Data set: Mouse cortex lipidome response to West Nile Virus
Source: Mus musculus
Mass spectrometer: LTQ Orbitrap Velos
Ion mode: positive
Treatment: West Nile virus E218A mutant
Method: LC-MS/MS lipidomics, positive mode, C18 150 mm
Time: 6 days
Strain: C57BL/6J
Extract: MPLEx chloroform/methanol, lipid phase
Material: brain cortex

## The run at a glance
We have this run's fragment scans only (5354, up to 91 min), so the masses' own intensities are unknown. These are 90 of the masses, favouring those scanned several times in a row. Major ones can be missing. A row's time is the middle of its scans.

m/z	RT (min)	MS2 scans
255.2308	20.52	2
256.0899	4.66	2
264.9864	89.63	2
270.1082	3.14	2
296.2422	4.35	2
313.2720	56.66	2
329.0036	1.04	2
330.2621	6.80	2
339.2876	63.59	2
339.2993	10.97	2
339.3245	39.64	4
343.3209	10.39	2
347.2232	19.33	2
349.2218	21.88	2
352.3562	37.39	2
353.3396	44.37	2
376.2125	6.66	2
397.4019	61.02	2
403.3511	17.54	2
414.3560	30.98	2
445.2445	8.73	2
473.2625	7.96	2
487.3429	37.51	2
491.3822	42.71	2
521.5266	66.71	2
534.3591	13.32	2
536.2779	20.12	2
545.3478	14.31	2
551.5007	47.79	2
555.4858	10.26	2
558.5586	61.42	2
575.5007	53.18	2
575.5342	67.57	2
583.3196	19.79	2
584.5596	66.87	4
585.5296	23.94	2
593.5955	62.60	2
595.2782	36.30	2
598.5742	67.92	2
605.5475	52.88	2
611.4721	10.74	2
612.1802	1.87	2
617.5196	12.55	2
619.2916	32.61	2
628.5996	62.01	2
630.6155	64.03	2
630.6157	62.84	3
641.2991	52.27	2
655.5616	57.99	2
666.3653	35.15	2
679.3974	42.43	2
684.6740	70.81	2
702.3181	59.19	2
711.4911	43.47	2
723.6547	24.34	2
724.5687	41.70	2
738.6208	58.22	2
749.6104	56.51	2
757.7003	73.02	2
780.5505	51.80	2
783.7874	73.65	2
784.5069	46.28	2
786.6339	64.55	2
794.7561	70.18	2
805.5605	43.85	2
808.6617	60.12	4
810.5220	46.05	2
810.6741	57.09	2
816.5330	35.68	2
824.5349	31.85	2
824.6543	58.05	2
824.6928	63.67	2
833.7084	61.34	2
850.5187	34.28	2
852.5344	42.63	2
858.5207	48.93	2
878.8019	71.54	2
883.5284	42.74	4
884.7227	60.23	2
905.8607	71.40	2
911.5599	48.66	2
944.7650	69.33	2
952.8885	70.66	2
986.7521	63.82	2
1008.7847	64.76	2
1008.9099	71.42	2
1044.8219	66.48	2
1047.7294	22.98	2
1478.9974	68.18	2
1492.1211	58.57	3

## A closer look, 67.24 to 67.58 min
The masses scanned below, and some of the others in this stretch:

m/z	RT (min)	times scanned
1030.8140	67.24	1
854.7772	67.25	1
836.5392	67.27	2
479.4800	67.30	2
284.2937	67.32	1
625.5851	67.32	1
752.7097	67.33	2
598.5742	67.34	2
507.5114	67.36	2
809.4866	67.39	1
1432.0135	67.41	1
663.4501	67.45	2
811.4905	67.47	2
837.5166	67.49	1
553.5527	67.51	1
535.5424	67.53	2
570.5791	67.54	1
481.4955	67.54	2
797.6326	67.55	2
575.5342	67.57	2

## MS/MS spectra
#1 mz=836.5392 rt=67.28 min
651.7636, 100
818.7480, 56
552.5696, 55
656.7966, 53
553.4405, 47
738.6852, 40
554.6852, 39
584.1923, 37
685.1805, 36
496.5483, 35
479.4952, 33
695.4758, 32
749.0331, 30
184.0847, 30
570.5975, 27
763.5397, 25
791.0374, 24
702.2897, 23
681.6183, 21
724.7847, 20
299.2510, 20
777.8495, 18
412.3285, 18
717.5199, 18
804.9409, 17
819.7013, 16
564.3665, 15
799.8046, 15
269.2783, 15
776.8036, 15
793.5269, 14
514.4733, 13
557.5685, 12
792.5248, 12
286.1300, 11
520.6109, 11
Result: Composition C46H79NO10P+; not identified further. This scan alone may not settle the call.

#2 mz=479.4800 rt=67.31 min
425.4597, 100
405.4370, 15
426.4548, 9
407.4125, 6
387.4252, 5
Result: Best ion formula, uncertain: C32H63O2+. This scan alone may not settle the call. Some main peaks are unassigned, so the spectrum may be mixed.

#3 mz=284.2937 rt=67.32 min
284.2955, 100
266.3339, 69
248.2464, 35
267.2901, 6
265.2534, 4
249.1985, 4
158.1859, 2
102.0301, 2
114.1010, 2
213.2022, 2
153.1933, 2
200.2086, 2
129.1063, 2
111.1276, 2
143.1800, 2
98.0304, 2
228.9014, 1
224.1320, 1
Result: Best ion formula, uncertain: C18H38NO+.

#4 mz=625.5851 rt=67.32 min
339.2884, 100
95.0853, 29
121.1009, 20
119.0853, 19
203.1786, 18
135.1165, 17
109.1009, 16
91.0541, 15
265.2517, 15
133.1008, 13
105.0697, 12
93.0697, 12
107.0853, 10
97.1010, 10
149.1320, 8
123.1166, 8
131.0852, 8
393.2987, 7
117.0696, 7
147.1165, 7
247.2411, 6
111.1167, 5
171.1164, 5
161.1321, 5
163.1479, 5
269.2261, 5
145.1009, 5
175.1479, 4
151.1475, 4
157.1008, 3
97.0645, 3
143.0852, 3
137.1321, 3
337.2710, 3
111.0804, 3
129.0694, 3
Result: Best ion formula, uncertain: C38H77N2O4+. This scan alone may not settle the call.
Peak assignments:
91.0541 C7H7+
93.0697 C7H9+
95.0853 C7H11+
97.1010 C7H13+
105.0697 C8H9+
107.0853 C8H11+
109.1009 C8H13+
111.1167 C8H15+
117.0696 C9H9+
119.0853 C9H11+
121.1009 C9H13+
123.1166 C9H15+
131.0852 C10H11+
133.1008 C10H13+
135.1165 C10H15+
145.1009 C11H13+
147.1165 C11H15+
149.1320 C11H17+
161.1321 C12H17+
163.1479 C12H19+
171.1164 C13H15+
175.1479 C13H19+
203.1786 C15H23+
247.2411 C18H31+
265.2517 C18H33O+
269.2261 C20H29+
339.2884 C21H39O3+

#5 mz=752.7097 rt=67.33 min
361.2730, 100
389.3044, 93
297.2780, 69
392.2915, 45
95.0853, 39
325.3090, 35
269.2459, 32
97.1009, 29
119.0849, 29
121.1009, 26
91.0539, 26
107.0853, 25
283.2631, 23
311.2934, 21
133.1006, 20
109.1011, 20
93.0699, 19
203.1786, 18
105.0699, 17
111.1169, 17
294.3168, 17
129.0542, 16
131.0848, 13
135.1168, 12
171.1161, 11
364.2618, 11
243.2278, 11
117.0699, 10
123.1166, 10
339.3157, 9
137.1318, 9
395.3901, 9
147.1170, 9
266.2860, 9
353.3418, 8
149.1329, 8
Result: Best ion formula, uncertain: C47H94NO5+.
Peak assignments:
91.0539 C7H7+
93.0699 C7H9+
95.0853 C7H11+
97.1009 C7H13+
105.0699 C8H9+
107.0853 C8H11+
109.1011 C8H13+
111.1169 C8H15+
117.0699 C9H9+
119.0849 C9H11+
121.1009 C9H13+
123.1166 C9H15+
129.0542 C6H9O3+
131.0848 C10H11+
133.1006 C10H13+
135.1168 C10H15+
137.1318 C10H17+
147.1170 C11H15+
149.1329 C11H17+
171.1161 C13H15+
203.1786 C15H23+
269.2459 C17H33O2+
283.2631 C18H35O2+
297.2780 C19H37O2+
311.2934 C20H39O2+
325.3090 C21H41O2+
353.3418 C23H45O2+
361.2730 C23H37O3+
389.3044 C25H41O3+

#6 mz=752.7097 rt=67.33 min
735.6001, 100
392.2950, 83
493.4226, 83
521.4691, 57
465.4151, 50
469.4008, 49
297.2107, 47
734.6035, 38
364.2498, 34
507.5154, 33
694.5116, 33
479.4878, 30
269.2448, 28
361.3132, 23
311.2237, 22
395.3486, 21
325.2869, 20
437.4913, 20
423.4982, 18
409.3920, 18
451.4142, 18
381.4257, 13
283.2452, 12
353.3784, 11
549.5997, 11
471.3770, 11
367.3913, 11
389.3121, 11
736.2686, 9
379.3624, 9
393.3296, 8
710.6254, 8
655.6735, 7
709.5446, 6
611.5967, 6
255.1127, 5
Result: Best ion formula, uncertain: C47H94NO5+.

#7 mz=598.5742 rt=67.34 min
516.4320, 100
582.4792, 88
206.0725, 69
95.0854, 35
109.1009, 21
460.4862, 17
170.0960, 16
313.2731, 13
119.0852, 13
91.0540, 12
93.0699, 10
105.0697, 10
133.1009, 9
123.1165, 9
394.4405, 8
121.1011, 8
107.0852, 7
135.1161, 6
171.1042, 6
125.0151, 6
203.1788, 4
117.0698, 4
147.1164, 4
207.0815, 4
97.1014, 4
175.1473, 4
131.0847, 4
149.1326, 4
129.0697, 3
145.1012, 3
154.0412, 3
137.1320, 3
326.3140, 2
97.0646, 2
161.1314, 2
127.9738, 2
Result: Best ion formula, uncertain: C37H76NO4+.

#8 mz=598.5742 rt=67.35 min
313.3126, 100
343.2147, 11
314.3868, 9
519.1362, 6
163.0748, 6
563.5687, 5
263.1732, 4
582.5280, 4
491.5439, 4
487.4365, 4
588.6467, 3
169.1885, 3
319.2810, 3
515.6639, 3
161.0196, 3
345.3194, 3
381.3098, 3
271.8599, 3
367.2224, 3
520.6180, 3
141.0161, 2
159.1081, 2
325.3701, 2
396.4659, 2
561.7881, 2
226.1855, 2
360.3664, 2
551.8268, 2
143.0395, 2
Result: C37H76NO4+; most likely C37H72O4 as [M+NH4]+. No structure assigned.

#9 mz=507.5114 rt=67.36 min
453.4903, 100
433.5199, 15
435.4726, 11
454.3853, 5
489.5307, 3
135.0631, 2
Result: Best ion formula, uncertain: C34H67O2+. This scan alone may not settle the call. Some main peaks are unassigned, so the spectrum may be mixed.

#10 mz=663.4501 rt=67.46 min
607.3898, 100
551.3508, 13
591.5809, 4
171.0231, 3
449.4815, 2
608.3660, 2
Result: Likely Tris(2,4-di-tert-butylphenyl)phosphate, CC(C)(C)c1ccc(OP(=O)(Oc2ccc(C(C)(C)C)cc2C(C)(C)C)Oc2ccc(C(C)(C)C)cc2C(C)(C)C)c(C(C)(C)C)c1 (C42H63O4P, [M+H]+). This scan alone may not settle the call.
Peak assignments:
607.3898 C38H56O4P+ (C4H8 lost)
Candidates for C42H63O4P [M+H]+, with the chance of each:
0.74 Tris(2,4-di-tert-butylphenyl)phosphate, CC(C)(C)c1ccc(OP(=O)(Oc2ccc(C(C)(C)C)cc2C(C)(C)C)Oc2ccc(C(C)(C)C)cc2C(C)(C)C)c(C(C)(C)C)c1
0.04 tris(3,5-ditert-butylphenyl) phosphate, CC(C)(C)c1cc(OP(=O)(Oc2cc(C(C)(C)C)cc(C(C)(C)C)c2)Oc2cc(C(C)(C)C)cc(C(C)(C)C)c2)cc(C(C)(C)C)c1
0.22 something else

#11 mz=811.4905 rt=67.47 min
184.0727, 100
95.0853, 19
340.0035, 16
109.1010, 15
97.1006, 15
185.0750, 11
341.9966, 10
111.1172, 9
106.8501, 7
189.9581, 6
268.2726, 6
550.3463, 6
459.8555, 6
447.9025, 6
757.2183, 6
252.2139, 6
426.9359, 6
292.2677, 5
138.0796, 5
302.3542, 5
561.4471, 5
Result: By mass alone: 111.1172 C8H15+, 109.1010 C8H13+, 97.1006 C7H13+, 95.0853 C7H11+.

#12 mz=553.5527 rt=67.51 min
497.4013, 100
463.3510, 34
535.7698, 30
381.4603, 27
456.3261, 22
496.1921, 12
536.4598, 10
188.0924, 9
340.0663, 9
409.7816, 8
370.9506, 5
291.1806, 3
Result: Best ion formula, uncertain: C36H73O3+. This scan alone may not settle the call. Some main peaks are unassigned, so the spectrum may be mixed.

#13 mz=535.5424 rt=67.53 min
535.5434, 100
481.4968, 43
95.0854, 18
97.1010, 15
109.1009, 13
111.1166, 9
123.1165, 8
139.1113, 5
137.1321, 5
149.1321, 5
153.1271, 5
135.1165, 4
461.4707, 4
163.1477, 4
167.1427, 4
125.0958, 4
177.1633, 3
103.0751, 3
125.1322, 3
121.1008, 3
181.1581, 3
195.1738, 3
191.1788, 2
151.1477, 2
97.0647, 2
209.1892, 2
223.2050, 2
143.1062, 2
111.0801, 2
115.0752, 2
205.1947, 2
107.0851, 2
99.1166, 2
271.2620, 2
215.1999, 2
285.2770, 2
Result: Best ion formula, uncertain: C36H71O2+. This ion alone may not settle the call.
Peak assignments:
95.0854 C7H11+
97.0647 C6H9O+
97.1010 C7H13+
103.0751 C5H11O2+
109.1009 C8H13+
111.0801 C7H11O+
111.1166 C8H15+
115.0752 C6H11O2+
121.1008 C9H13+
123.1165 C9H15+
125.0958 C8H13O+
125.1322 C9H17+
135.1165 C10H15+
137.1321 C10H17+
139.1113 C9H15O+
143.1062 C8H15O2+
149.1321 C11H17+
151.1477 C11H19+
153.1271 C10H17O+
163.1477 C12H19+
167.1427 C11H19O+
177.1633 C13H21+
181.1581 C12H21O+
191.1788 C14H23+
195.1738 C13H23O+
209.1892 C14H25O+
223.2050 C15H27O+
461.4707 C32H61O+ (C4H10O lost)
481.4968 C32H65O2+ (C4H6 lost)
535.5434 C36H71O2+ precursor

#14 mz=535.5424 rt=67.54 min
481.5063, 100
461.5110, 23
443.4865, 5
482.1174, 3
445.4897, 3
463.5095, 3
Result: Best ion formula, uncertain: C36H71O2+. This ion alone may not settle the call.

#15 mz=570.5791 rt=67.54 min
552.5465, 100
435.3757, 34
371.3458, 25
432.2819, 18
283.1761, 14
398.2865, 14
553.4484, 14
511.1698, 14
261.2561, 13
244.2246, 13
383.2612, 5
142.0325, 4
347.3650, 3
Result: Best ion formula, uncertain: C36H76NO3+.

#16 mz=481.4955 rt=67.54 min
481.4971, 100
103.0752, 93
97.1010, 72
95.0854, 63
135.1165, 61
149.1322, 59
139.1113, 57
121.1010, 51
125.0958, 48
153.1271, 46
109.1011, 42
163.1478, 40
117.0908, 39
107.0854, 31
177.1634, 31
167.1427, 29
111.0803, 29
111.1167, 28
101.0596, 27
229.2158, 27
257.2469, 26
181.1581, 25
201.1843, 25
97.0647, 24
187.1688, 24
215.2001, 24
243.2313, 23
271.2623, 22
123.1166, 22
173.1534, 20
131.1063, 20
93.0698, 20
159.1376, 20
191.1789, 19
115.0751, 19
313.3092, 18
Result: [M+H]+ of C32H64O2; a weak lead is Methyl hentriacontanoate, CCCCCCCCCCCCCCCCCCCCCCCCCCCCCCC(=O)OC or something close to it.
Peak assignments:
93.0698 C7H9+
95.0854 C7H11+
97.0647 C6H9O+
97.1010 C7H13+
101.0596 C5H9O2+
103.0752 C5H11O2+
107.0854 C8H11+
109.1011 C8H13+
111.0803 C7H11O+
111.1167 C8H15+
115.0751 C6H11O2+
117.0908 C6H13O2+
121.1010 C9H13+
123.1166 C9H15+
125.0958 C8H13O+
131.1063 C7H15O2+
135.1165 C10H15+
139.1113 C9H15O+
149.1322 C11H17+
153.1271 C10H17O+
159.1376 C9H19O2+
163.1478 C12H19+
167.1427 C11H19O+
173.1534 C10H21O2+
177.1634 C13H21+
181.1581 C12H21O+
187.1688 C11H23O2+
191.1789 C14H23+
201.1843 C12H25O2+
215.2001 C13H27O2+
229.2158 C14H29O2+
243.2313 C15H31O2+
257.2469 C16H33O2+
271.2623 C17H35O2+
313.3092 C20H41O2+ (C12H24 lost)
481.4971 C32H65O2+ precursor
Candidates for C32H64O2 [M+H]+, with the chance of each:
0.21 Methyl hentriacontanoate, CCCCCCCCCCCCCCCCCCCCCCCCCCCCCCC(=O)OC
0.05 ethyl triacontanoate, CCCCCCCCCCCCCCCCCCCCCCCCCCCCCC(=O)OCC
0.04 hexyl hexacosanoate, CCCCCCCCCCCCCCCCCCCCCCCCCC(=O)OCCCCCC
0.70 something else

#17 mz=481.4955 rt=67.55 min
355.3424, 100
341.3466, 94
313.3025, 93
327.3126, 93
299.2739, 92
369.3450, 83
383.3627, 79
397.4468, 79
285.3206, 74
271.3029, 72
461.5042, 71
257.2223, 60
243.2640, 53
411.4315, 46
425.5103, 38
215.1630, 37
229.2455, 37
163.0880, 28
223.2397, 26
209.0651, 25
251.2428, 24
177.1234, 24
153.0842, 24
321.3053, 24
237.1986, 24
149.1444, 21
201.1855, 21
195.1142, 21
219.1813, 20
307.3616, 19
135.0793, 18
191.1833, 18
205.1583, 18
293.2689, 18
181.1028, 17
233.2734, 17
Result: Best ion formula, uncertain: C32H65O2+. This scan alone may not settle the call. Some main peaks are unassigned, so the spectrum may be mixed.

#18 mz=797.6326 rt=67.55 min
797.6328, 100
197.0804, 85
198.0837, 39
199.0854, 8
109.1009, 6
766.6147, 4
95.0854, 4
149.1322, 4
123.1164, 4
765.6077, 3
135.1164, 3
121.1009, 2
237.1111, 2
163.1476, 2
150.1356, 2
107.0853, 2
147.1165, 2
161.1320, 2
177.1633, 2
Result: By mass alone: 109.1009 C8H13+, 95.0854 C7H11+.

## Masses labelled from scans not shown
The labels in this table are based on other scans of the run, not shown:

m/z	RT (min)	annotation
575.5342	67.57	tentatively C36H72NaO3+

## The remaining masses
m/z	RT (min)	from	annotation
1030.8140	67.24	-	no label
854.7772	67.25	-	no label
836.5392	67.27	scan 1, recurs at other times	probably C46H79NO10P+ (perhaps background, or a peak's tail)
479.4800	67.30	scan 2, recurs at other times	tentatively C32H63O2+ (the spectrum may be mixed) (perhaps background, or a peak's tail)
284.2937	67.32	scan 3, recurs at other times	tentatively C18H38NO+ (perhaps background, or a peak's tail)
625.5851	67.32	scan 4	tentatively C38H77N2O4+
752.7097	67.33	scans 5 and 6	tentatively C47H94NO5+
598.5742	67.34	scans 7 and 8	probably C37H72O4 [M+NH4]+
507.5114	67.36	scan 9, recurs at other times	tentatively C34H67O2+ (the spectrum may be mixed) (perhaps background, or a peak's tail)
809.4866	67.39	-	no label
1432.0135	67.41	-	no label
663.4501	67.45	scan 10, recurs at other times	likely Tris(2,4-di-tert-butylphenyl)phosphate, C42H63O4P [M+H]+, usually a lab contaminant (perhaps background, or a peak's tail)
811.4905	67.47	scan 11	no label
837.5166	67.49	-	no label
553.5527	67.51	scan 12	tentatively C36H73O3+ (the spectrum may be mixed)
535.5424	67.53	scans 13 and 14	tentatively C36H71O2+
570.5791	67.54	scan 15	tentatively C36H76NO3+
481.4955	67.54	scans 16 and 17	tentatively Methyl hentriacontanoate or an isomer, C32H64O2 [M+H]+
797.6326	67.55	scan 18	no label